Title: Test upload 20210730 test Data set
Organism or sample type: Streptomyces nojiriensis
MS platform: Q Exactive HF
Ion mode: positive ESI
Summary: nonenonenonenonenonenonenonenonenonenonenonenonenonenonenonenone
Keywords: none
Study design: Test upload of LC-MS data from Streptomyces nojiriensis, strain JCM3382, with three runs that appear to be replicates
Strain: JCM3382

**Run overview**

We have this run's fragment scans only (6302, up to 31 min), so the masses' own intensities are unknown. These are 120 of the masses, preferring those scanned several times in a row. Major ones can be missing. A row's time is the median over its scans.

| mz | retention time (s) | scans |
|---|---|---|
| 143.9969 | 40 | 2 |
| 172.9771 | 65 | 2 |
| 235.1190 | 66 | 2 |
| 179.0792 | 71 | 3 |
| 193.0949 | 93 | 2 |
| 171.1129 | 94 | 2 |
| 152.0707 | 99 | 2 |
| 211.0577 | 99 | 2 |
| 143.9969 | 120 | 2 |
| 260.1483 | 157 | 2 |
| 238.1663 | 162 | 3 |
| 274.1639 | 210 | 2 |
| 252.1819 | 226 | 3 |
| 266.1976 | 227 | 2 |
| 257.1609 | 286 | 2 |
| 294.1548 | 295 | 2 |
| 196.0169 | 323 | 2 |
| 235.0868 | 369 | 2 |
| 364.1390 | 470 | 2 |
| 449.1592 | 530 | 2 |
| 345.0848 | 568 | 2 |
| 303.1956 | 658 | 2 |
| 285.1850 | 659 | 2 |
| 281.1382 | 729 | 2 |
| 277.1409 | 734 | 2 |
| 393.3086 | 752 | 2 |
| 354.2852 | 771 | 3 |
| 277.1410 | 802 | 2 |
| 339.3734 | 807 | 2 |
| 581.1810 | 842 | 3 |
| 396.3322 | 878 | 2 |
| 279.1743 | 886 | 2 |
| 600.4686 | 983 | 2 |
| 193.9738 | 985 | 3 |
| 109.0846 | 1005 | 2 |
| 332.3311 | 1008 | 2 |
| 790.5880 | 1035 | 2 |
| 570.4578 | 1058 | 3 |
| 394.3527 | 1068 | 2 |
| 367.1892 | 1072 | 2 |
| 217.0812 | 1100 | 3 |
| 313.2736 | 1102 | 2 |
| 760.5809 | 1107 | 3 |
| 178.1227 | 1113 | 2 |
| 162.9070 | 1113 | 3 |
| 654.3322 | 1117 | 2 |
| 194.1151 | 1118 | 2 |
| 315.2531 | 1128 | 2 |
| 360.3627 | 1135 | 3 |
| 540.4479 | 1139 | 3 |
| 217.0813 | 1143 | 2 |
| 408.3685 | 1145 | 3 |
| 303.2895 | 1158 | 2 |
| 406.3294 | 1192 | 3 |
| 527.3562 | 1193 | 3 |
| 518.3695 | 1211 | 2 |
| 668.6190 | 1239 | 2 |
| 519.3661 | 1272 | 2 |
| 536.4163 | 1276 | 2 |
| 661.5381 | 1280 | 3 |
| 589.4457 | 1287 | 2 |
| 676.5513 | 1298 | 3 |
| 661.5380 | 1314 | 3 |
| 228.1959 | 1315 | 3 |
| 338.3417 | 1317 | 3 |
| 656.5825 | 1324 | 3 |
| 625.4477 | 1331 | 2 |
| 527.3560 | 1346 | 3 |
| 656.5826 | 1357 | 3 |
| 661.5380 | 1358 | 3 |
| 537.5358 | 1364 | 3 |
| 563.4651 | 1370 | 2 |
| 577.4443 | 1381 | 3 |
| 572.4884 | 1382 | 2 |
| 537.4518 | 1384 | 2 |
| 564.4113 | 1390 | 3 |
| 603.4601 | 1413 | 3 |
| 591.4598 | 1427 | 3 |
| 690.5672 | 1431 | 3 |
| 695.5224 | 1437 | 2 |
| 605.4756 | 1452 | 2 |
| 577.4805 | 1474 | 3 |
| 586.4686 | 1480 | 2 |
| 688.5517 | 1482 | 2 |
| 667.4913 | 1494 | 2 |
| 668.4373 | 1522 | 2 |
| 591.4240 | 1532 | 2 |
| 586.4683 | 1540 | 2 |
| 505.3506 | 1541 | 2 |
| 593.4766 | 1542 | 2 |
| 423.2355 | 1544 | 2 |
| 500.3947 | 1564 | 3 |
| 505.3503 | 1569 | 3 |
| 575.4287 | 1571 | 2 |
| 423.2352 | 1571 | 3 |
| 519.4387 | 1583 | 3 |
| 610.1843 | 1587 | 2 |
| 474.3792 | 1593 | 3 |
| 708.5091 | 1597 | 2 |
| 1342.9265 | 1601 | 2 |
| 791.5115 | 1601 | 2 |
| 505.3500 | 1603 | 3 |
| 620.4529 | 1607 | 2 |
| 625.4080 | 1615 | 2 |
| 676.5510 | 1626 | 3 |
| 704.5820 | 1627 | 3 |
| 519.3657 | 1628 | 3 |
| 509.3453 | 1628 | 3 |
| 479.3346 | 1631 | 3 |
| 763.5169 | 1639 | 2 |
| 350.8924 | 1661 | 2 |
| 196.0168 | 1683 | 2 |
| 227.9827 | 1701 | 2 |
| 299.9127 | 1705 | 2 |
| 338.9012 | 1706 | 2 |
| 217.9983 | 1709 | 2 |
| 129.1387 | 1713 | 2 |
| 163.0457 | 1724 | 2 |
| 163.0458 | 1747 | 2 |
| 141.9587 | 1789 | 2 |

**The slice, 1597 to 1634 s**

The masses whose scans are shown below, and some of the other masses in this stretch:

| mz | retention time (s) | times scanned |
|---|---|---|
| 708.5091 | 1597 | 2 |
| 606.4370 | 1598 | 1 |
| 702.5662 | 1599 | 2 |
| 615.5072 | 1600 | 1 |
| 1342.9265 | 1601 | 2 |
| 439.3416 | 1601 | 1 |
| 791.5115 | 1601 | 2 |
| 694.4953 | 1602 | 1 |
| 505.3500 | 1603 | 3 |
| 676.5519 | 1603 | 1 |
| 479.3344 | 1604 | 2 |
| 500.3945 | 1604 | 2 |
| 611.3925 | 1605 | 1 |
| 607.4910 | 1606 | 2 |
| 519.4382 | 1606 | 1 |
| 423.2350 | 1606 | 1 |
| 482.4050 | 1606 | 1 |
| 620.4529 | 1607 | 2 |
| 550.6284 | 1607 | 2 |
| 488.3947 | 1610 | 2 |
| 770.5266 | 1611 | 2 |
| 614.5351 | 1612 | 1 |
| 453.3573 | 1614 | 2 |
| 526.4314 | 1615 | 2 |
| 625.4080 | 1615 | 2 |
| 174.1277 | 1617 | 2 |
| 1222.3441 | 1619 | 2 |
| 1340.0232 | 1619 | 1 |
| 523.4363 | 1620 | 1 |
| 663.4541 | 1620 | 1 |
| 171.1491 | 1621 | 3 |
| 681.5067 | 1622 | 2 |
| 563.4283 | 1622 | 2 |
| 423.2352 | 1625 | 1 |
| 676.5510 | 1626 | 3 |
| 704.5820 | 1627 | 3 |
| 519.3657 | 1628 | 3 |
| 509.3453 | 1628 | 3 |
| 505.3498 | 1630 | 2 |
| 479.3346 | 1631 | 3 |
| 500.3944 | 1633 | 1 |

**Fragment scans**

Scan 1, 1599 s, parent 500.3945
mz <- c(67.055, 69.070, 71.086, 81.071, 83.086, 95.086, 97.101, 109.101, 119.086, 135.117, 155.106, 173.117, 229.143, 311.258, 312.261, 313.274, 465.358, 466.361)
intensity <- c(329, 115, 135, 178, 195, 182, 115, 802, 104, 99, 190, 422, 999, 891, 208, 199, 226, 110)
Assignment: Ion C28H54NO6+, likely [M+NH4]+ of C28H50O6; structure open. Estimated probability 0.95. Likely class: Glycerolipids.
Fragment ions:
- 465.358 C28H49O5+ loss of H2O + NH3
- 313.274 C19H37O3+ loss of C9H17NO3
- 229.143 C12H21O4+
- 173.117 C9H17O3+
- 155.106 C9H15O2+
- 135.117 C10H15+
- 119.086 C9H11+
- 109.101 C8H13+
- 97.101 C7H13+
- 95.086 C7H11+
- 83.086 C6H11+
- 81.071 C6H9+
- 71.086 C5H11+
- 69.070 C5H9+
- 67.055 C5H7+

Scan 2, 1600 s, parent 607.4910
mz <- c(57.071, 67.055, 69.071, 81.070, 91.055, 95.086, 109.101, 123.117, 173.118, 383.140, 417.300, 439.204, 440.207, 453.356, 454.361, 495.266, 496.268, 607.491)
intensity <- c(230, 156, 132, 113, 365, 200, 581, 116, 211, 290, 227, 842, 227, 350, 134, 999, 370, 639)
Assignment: Small ions: 173.118 C9H17O3+, 123.117 C9H15+, 109.101 C8H13+, 95.086 C7H11+, 91.055 C7H7+, 81.070 C6H9+. Formula: undetermined. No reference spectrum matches.

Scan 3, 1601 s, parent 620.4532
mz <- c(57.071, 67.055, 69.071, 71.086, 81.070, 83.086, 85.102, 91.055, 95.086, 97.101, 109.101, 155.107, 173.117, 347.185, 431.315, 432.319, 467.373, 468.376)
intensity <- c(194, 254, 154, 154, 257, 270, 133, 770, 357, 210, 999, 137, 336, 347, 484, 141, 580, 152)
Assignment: Ion C36H62NO7+, likely [M+NH4]+ of C36H58O7; structure open. Estimated probability 0.98. Likely class: Glycerolipids.
Fragment ions:
- 467.373 C28H51O5+ loss of C8H11NO2
- 431.315 C27H43O4+ loss of C9H19NO3
- 347.185 C20H27O5+
- 173.117 C9H17O3+
- 155.107 C9H15O2+
- 109.101 C8H13+
- 97.101 C7H13+
- 95.086 C7H11+
- 91.055 C7H7+
- 85.102 C6H13+
- 83.086 C6H11+
- 81.070 C6H9+
- 71.086 C5H11+
- 69.071 C5H9+
- 67.055 C5H7+
- 57.071 C4H9+

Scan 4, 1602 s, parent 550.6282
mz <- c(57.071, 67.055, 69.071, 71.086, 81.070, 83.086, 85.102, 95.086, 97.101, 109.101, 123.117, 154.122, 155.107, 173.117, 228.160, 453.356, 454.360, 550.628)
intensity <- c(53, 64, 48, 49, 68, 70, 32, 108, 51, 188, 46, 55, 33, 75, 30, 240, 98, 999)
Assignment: Ion formula probably C38H80N+.

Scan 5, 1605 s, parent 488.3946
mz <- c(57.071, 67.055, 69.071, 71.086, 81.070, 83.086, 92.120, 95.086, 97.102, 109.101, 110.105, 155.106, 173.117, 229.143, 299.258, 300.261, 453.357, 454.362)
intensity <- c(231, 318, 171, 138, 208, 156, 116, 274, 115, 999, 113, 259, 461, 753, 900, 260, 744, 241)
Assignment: Ion formula probably C27H54NO6+.
Fragment ions:
- 453.357 C27H49O5+ loss of H2O + NH3
- 229.143 C12H21O4+
- 173.117 C9H17O3+
- 155.106 C9H15O2+
- 109.101 C8H13+
- 97.102 C7H13+
- 95.086 C7H11+
- 83.086 C6H11+
- 81.070 C6H9+
- 71.086 C5H11+
- 69.071 C5H9+
- 67.055 C5H7+
- 57.071 C4H9+

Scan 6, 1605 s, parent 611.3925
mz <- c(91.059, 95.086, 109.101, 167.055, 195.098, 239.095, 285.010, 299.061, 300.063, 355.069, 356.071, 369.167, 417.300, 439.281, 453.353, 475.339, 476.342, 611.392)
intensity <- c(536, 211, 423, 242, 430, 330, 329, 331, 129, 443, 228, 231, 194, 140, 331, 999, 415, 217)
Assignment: Small ions: 109.101 C8H13+. Formula: undetermined. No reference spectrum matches.

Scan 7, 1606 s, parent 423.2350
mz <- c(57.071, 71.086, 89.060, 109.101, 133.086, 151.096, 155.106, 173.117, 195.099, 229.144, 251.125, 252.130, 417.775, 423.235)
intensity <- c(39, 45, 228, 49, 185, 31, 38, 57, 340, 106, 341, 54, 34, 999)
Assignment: Ion formula probably C21H36NaO7+. The call may need more than this one scan. Estimated probability 0.57.
Fragment ions:
- 423.235 C21H36NaO7+ (precursor)
- 229.144 C12H21O4+ loss of C9H15NaO3
- 195.099 C9H16NaO3+
- 173.117 C9H17O3+
- 155.106 C9H15O2+
- 151.096 C6H15O4+
- 133.086 C6H13O3+
- 109.101 C8H13+
- 89.060 C4H9O2+
- 71.086 C5H11+
- 57.071 C4H9+

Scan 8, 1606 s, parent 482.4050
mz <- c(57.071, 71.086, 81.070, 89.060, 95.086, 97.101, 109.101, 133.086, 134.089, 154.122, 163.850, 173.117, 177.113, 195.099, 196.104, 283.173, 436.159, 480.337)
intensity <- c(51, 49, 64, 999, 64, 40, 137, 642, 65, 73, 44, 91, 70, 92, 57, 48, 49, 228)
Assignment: Ion C25H56NO7+, likely [M+NH4]+ of C25H52O7; structure open. Estimated probability 0.90. Likely class: Organooxygen compounds.
Fragment ions:
- 173.117 C9H17O3+
- 154.122 C9H16NO+
- 109.101 C8H13+
- 97.101 C7H13+
- 95.086 C7H11+
- 81.070 C6H9+
- 71.086 C5H11+
- 57.071 C4H9+
Structure candidates for C25H52O7 [M+NH4]+, most likely first:
- 0.26 CCCCCCCCCCCCCOCCOCCOCCOCCOCCOCCO
- 0.74 other

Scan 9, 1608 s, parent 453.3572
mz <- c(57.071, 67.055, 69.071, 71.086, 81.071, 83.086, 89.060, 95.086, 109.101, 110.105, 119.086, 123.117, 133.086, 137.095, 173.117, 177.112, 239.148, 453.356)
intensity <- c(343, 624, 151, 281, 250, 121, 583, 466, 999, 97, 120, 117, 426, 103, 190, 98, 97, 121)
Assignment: Small ions: 173.117 C9H17O3+, 133.086 C6H13O3+, 123.117 C9H15+, 119.086 C9H11+, 109.101 C8H13+, 95.086 C7H11+, 89.060 C4H9O2+. Formula: undetermined. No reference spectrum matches.

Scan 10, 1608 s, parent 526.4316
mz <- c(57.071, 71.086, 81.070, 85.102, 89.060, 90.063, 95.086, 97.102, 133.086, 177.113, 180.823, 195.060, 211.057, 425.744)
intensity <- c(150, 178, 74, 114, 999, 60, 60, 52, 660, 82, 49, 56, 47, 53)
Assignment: [M+NH4]+ of C27H56O8; a weak lead is CCCCCCCCCCCCCOCCOCCOCCOCCOCCOCCOCCO or something close to it. Estimated probability 0.52. Likely class: Organooxygen compounds.
Fragment ions:
- 97.102 C7H13+
- 95.086 C7H11+
- 85.102 C6H13+
- 81.070 C6H9+
- 71.086 C5H11+
- 57.071 C4H9+
Structure candidates for C27H56O8 [M+NH4]+, most likely first:
- 0.40 CCCCCCCCCCCCCOCCOCCOCCOCCOCCOCCOCCO
- 0.04 CC(C)CCCCCCCCCCOCCOCCOCCOCCOCCOCCOCCO
- 0.56 other

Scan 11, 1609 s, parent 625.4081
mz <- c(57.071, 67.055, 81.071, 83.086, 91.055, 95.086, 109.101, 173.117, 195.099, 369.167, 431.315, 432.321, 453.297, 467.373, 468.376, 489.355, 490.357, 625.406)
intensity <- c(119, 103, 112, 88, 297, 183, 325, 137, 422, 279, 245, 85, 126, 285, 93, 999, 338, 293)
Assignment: Ion C36H58NaO7+, likely [M+Na]+ of C36H58O7; structure open. Another ion of the same compound would help confirm this. Estimated probability 0.91.
Fragment ions:
- 625.406 C36H58NaO7+ (precursor)
- 489.355 C28H50NaO5+ loss of C8H8O2
- 467.373 C28H51O5+ loss of C8H7NaO2
- 453.297 C27H42NaO4+ loss of C9H16O3
- 195.099 C9H16NaO3+
- 173.117 C9H17O3+
- 109.101 C8H13+
- 95.086 C7H11+
- 91.055 C7H7+
- 83.086 C6H11+
- 81.071 C6H9+
- 67.055 C5H7+
- 57.071 C4H9+

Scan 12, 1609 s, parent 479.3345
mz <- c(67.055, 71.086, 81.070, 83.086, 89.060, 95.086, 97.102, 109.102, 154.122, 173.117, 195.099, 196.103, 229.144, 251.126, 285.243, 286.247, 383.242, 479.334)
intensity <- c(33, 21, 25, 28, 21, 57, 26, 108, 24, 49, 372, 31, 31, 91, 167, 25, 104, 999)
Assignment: Ion C26H48NaO6+, likely [M+Na]+ of C26H48O6; structure open. Estimated probability 0.96. Likely class: Glycerolipids.
Fragment ions:
- 479.334 C26H48NaO6+ (precursor)
- 383.242 C19H36NaO6+ loss of C7H12
- 285.243 C17H33O3+ loss of C9H15NaO3
- 251.126 C12H20NaO4+
- 229.144 C12H21O4+
- 195.099 C9H16NaO3+
- 173.117 C9H17O3+
- 109.102 C8H13+
- 97.102 C7H13+
- 95.086 C7H11+
- 83.086 C6H11+
- 81.070 C6H9+
- 71.086 C5H11+
- 67.055 C5H7+

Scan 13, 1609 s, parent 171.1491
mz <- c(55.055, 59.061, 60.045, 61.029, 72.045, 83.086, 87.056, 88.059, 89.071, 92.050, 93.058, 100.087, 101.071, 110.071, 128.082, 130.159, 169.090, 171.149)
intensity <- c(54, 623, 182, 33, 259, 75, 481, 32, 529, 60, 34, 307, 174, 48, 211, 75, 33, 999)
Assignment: Ion C9H19N2O+, likely [M+H]+ of C9H18N2O; structure open. Estimated probability 0.87.
Fragment ions:
- 171.149 C9H19N2O+ (precursor)
- 101.071 C4H9N2O+ loss of C5H10
- 92.050 C6H6N+
- 89.071 C3H9N2O+ loss of C6H10
- 87.056 C3H7N2O+ loss of C6H12
- 83.086 C6H11+ loss of C3H8N2O
- 72.045 C3H6NO+ loss of C6H13N
- 60.045 C2H6NO+ loss of C7H13N
- 59.061 C2H7N2+ loss of C7H12O
- 55.055 C4H7+ loss of C5H12N2O

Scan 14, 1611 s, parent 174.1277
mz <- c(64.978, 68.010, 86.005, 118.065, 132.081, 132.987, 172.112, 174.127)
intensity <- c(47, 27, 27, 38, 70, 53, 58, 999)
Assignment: Ion C12H16N+, likely [M+H]+ of C12H15N; structure open.

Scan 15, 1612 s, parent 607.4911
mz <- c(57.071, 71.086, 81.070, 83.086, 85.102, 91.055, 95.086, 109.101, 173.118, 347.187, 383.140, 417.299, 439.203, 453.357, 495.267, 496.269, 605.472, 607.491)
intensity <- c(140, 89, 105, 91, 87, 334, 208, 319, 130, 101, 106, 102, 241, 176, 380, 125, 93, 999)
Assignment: Small ions: 173.118 C9H17O3+, 109.101 C8H13+, 95.086 C7H11+, 91.055 C7H7+, 85.102 C6H13+, 83.086 C6H11+, 81.070 C6H9+. Formula: undetermined. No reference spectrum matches.

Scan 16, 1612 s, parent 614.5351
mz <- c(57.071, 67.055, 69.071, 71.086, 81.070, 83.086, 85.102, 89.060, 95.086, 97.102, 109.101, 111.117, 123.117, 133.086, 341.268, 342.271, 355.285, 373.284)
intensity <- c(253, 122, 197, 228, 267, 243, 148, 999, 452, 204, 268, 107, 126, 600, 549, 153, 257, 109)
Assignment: Small ions: 133.086 C6H13O3+, 123.117 C9H15+, 111.117 C8H15+, 109.101 C8H13+, 97.102 C7H13+, 95.086 C7H11+, 89.060 C4H9O2+, 85.102 C6H13+, 83.086 C6H11+, 81.070 C6H9+. Formula: undetermined. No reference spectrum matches.

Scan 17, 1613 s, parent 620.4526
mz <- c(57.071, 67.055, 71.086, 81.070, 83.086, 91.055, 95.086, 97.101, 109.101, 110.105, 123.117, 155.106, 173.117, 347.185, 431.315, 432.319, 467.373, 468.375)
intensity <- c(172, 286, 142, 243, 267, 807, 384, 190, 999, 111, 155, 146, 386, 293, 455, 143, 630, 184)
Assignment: Ion C36H62NO7+, likely [M+NH4]+ of C36H58O7; structure open. Estimated probability 0.98. Likely class: Glycerolipids.
Fragment ions:
- 431.315 C27H43O4+ loss of C9H19NO3
- 173.117 C9H17O3+
- 155.106 C9H15O2+
- 123.117 C9H15+
- 109.101 C8H13+
- 97.101 C7H13+
- 95.086 C7H11+
- 91.055 C7H7+
- 83.086 C6H11+
- 81.070 C6H9+
- 71.086 C5H11+
- 67.055 C5H7+
- 57.071 C4H9+

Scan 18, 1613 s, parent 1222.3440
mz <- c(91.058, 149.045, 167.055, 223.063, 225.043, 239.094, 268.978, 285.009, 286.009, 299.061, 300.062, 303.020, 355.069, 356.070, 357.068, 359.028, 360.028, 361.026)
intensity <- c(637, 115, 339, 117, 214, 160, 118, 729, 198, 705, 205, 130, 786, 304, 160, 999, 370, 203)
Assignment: Likely siloxane background ion. Estimated probability 0.95.

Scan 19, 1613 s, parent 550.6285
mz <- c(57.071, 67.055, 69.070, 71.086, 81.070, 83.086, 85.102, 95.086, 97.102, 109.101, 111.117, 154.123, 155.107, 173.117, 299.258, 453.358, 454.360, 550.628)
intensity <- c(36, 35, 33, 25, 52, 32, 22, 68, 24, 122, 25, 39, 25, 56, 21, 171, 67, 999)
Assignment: Ion formula probably C38H80N+.

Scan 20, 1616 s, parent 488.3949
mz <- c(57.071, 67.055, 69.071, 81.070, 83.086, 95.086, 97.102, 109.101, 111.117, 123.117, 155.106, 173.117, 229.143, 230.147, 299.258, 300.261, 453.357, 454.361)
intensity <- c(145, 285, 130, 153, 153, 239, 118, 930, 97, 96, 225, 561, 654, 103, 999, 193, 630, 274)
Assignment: Ion formula probably C27H54NO6+.
Fragment ions:
- 299.258 C18H35O3+ loss of C9H19NO3
- 229.143 C12H21O4+
- 173.117 C9H17O3+
- 155.106 C9H15O2+
- 123.117 C9H15+
- 111.117 C8H15+
- 109.101 C8H13+
- 97.102 C7H13+
- 95.086 C7H11+
- 83.086 C6H11+
- 81.070 C6H9+
- 69.071 C5H9+
- 67.055 C5H7+
- 57.071 C4H9+

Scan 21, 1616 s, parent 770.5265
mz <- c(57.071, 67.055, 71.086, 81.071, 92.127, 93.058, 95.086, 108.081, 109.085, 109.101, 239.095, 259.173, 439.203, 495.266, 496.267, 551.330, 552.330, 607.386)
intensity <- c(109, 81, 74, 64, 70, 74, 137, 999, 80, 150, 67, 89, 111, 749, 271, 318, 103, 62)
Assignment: Small ions: 109.101 C8H13+, 108.081 C7H10N+, 95.086 C7H11+, 71.086 C5H11+. Formula: undetermined. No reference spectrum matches.

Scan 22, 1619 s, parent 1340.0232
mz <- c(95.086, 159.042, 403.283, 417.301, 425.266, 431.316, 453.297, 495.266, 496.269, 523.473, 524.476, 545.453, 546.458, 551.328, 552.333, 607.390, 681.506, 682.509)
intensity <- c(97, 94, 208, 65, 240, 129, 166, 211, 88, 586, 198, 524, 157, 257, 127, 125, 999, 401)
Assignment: Composition C82H140NaO12+; not identified further. Another ion of the same compound would help confirm this. Much of the strong signal is not assigned to this ion.

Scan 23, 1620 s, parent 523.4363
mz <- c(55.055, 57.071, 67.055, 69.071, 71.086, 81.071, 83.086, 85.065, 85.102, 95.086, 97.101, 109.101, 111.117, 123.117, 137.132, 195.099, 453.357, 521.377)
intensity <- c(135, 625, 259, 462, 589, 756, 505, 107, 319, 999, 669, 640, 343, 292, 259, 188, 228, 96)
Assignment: Formula candidates: C32H59O5+ 0.72. The first would be C32H58O5 as [M+H]+. Under C32H59O5+: assigned ions: 137.132 C10H17+, 123.117 C9H15+, 111.117 C8H15+, 109.101 C8H13+, 97.101 C7H13+, 95.086 C7H11+, 85.102 C6H13+, 85.065 C5H9O+, 83.086 C6H11+, 81.071 C6H9+, 71.086 C5H11+, 69.071 C5H9+, 67.055 C5H7+, 57.071 C4H9+, 55.055 C4H7+. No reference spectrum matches.

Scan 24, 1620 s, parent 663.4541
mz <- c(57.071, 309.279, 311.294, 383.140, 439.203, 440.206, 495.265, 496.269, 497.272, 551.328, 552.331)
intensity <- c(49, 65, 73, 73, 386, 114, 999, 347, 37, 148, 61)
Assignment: Likely Tris(2,4-di-tert-butylphenyl)phosphate, CC(C)(C)c1ccc(OP(=O)(Oc2ccc(C(C)(C)C)cc2C(C)(C)C)Oc2ccc(C(C)(C)C)cc2C(C)(C)C)c(C(C)(C)C)c1 (C42H63O4P, [M+H]+).

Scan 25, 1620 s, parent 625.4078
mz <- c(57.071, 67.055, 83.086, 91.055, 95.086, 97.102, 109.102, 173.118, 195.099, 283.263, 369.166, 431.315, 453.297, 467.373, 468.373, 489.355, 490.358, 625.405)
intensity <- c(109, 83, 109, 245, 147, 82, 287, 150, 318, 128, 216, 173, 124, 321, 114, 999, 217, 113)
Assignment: Small ions: 173.118 C9H17O3+, 109.102 C8H13+, 97.102 C7H13+, 95.086 C7H11+, 91.055 C7H7+, 83.086 C6H11+. Formula: undetermined. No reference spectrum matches.

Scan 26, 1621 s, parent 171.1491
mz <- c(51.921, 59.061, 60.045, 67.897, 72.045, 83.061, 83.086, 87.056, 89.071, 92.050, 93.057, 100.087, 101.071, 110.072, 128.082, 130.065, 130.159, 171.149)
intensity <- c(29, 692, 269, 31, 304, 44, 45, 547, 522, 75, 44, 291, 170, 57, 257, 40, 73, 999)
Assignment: Ion C9H19N2O+, likely [M+H]+ of C9H18N2O; structure open. Estimated probability 0.87.
Fragment ions:
- 171.149 C9H19N2O+ (precursor)
- 101.071 C4H9N2O+ loss of C5H10
- 92.050 C6H6N+
- 89.071 C3H9N2O+ loss of C6H10
- 87.056 C3H7N2O+ loss of C6H12
- 83.086 C6H11+ loss of C3H8N2O
- 83.061 C4H7N2+ loss of C5H12O
- 72.045 C3H6NO+ loss of C6H13N
- 60.045 C2H6NO+ loss of C7H13N
- 59.061 C2H7N2+ loss of C7H12O

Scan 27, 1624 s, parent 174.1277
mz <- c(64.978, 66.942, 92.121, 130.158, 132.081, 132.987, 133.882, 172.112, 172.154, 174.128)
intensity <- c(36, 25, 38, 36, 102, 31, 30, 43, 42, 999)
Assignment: Ion C12H16N+, likely [M+H]+ of C12H15N; structure open.

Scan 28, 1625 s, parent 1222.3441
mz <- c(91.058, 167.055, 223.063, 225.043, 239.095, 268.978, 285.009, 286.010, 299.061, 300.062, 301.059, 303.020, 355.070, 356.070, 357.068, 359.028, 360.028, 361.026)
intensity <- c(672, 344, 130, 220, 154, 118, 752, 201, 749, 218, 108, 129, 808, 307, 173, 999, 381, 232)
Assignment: Likely siloxane background ion. Estimated probability 0.95.

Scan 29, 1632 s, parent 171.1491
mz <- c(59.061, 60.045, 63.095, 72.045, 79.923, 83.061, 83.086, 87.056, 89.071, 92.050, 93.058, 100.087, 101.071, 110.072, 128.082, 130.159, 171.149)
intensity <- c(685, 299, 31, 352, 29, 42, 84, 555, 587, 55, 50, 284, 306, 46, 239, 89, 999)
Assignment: Ion C9H19N2O+, likely [M+H]+ of C9H18N2O; structure open. Estimated probability 0.87.
Fragment ions:
- 171.149 C9H19N2O+ (precursor)
- 101.071 C4H9N2O+ loss of C5H10
- 92.050 C6H6N+
- 89.071 C3H9N2O+ loss of C6H10
- 87.056 C3H7N2O+ loss of C6H12
- 83.086 C6H11+ loss of C3H8N2O
- 83.061 C4H7N2+ loss of C5H12O
- 72.045 C3H6NO+ loss of C6H13N
- 60.045 C2H6NO+ loss of C7H13N
- 59.061 C2H7N2+ loss of C7H12O

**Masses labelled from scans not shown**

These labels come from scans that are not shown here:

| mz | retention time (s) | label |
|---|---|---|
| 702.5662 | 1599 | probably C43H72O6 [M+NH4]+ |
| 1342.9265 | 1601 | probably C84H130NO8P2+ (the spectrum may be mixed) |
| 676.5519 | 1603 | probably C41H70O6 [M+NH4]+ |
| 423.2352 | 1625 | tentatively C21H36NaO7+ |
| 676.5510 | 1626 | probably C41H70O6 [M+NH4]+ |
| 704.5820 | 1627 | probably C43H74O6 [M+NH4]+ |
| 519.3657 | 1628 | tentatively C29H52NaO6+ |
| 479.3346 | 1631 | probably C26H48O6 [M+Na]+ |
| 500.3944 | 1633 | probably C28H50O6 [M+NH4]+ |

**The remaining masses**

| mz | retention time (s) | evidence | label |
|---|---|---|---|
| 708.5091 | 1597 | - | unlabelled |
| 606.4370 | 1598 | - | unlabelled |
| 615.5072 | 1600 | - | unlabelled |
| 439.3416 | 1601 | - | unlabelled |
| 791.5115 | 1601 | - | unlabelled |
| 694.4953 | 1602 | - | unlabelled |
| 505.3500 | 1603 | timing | probably [M+Na]+ of the molecule that gives 500.3945 (C28H50O6) |
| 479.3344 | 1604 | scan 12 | probably C26H48O6 [M+Na]+ |
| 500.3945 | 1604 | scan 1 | probably C28H50O6 [M+NH4]+ |
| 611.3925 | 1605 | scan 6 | unlabelled |
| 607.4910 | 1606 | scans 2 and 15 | unlabelled |
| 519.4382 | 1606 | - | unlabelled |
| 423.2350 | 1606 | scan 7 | tentatively C21H36NaO7+ |
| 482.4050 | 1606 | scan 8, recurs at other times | probably C25H52O7 [M+NH4]+ (perhaps background, or a peak's tail) |
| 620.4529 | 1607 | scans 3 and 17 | probably C36H58O7 [M+NH4]+ |
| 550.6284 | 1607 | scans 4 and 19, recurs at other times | tentatively C38H80N+ (perhaps background, or a peak's tail) |
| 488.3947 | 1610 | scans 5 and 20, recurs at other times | tentatively C27H54NO6+ (perhaps background, or a peak's tail) |
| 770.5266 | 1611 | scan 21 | unlabelled |
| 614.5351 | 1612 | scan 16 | unlabelled |
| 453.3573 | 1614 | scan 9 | unlabelled |
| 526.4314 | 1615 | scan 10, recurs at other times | tentatively CCCCCCCCCCCCCOCCOCCOCCOCCOCCOCCOCCO or an isomer, C27H56O8 [M+NH4]+, usually a lab contaminant (perhaps background, or a peak's tail) |
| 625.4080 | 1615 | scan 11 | probably C36H58O7 [M+Na]+ |
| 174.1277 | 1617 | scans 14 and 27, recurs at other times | probably C12H15N [M+H]+ (perhaps background, or a peak's tail) |
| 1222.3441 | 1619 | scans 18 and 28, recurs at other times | probably a siloxane background ion (perhaps background, or a peak's tail) |
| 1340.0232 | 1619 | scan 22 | probably C82H140NaO12+ (the spectrum may be mixed) |
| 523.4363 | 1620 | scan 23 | unlabelled |
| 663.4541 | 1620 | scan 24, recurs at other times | likely Tris(2,4-di-tert-butylphenyl)phosphate, C42H63O4P [M+H]+, usually a lab contaminant (perhaps background, or a peak's tail) |
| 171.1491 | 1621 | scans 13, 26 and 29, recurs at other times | probably C9H18N2O [M+H]+ (perhaps background, or a peak's tail) |
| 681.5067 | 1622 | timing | probably [M+Na]+ of the molecule that gives 676.5510 (C41H70O6) |
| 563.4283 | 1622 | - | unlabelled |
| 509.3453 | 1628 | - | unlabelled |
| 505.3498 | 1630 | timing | probably [M+Na]+ of the molecule that gives 500.3944 (C28H50O6) |

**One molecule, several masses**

- At 1604 s, 2 masses probably come from one molecule, C28H50O6: 500.3945 [M+NH4]+ and 505.3500 [M+Na]+.
- At 1626 s, 2 masses probably come from one molecule, C41H70O6: 676.5510 [M+NH4]+ and 681.5067 [M+Na]+.
- At 1633 s, 2 masses probably come from one molecule, C28H50O6: 500.3944 [M+NH4]+ and 505.3498 [M+Na]+.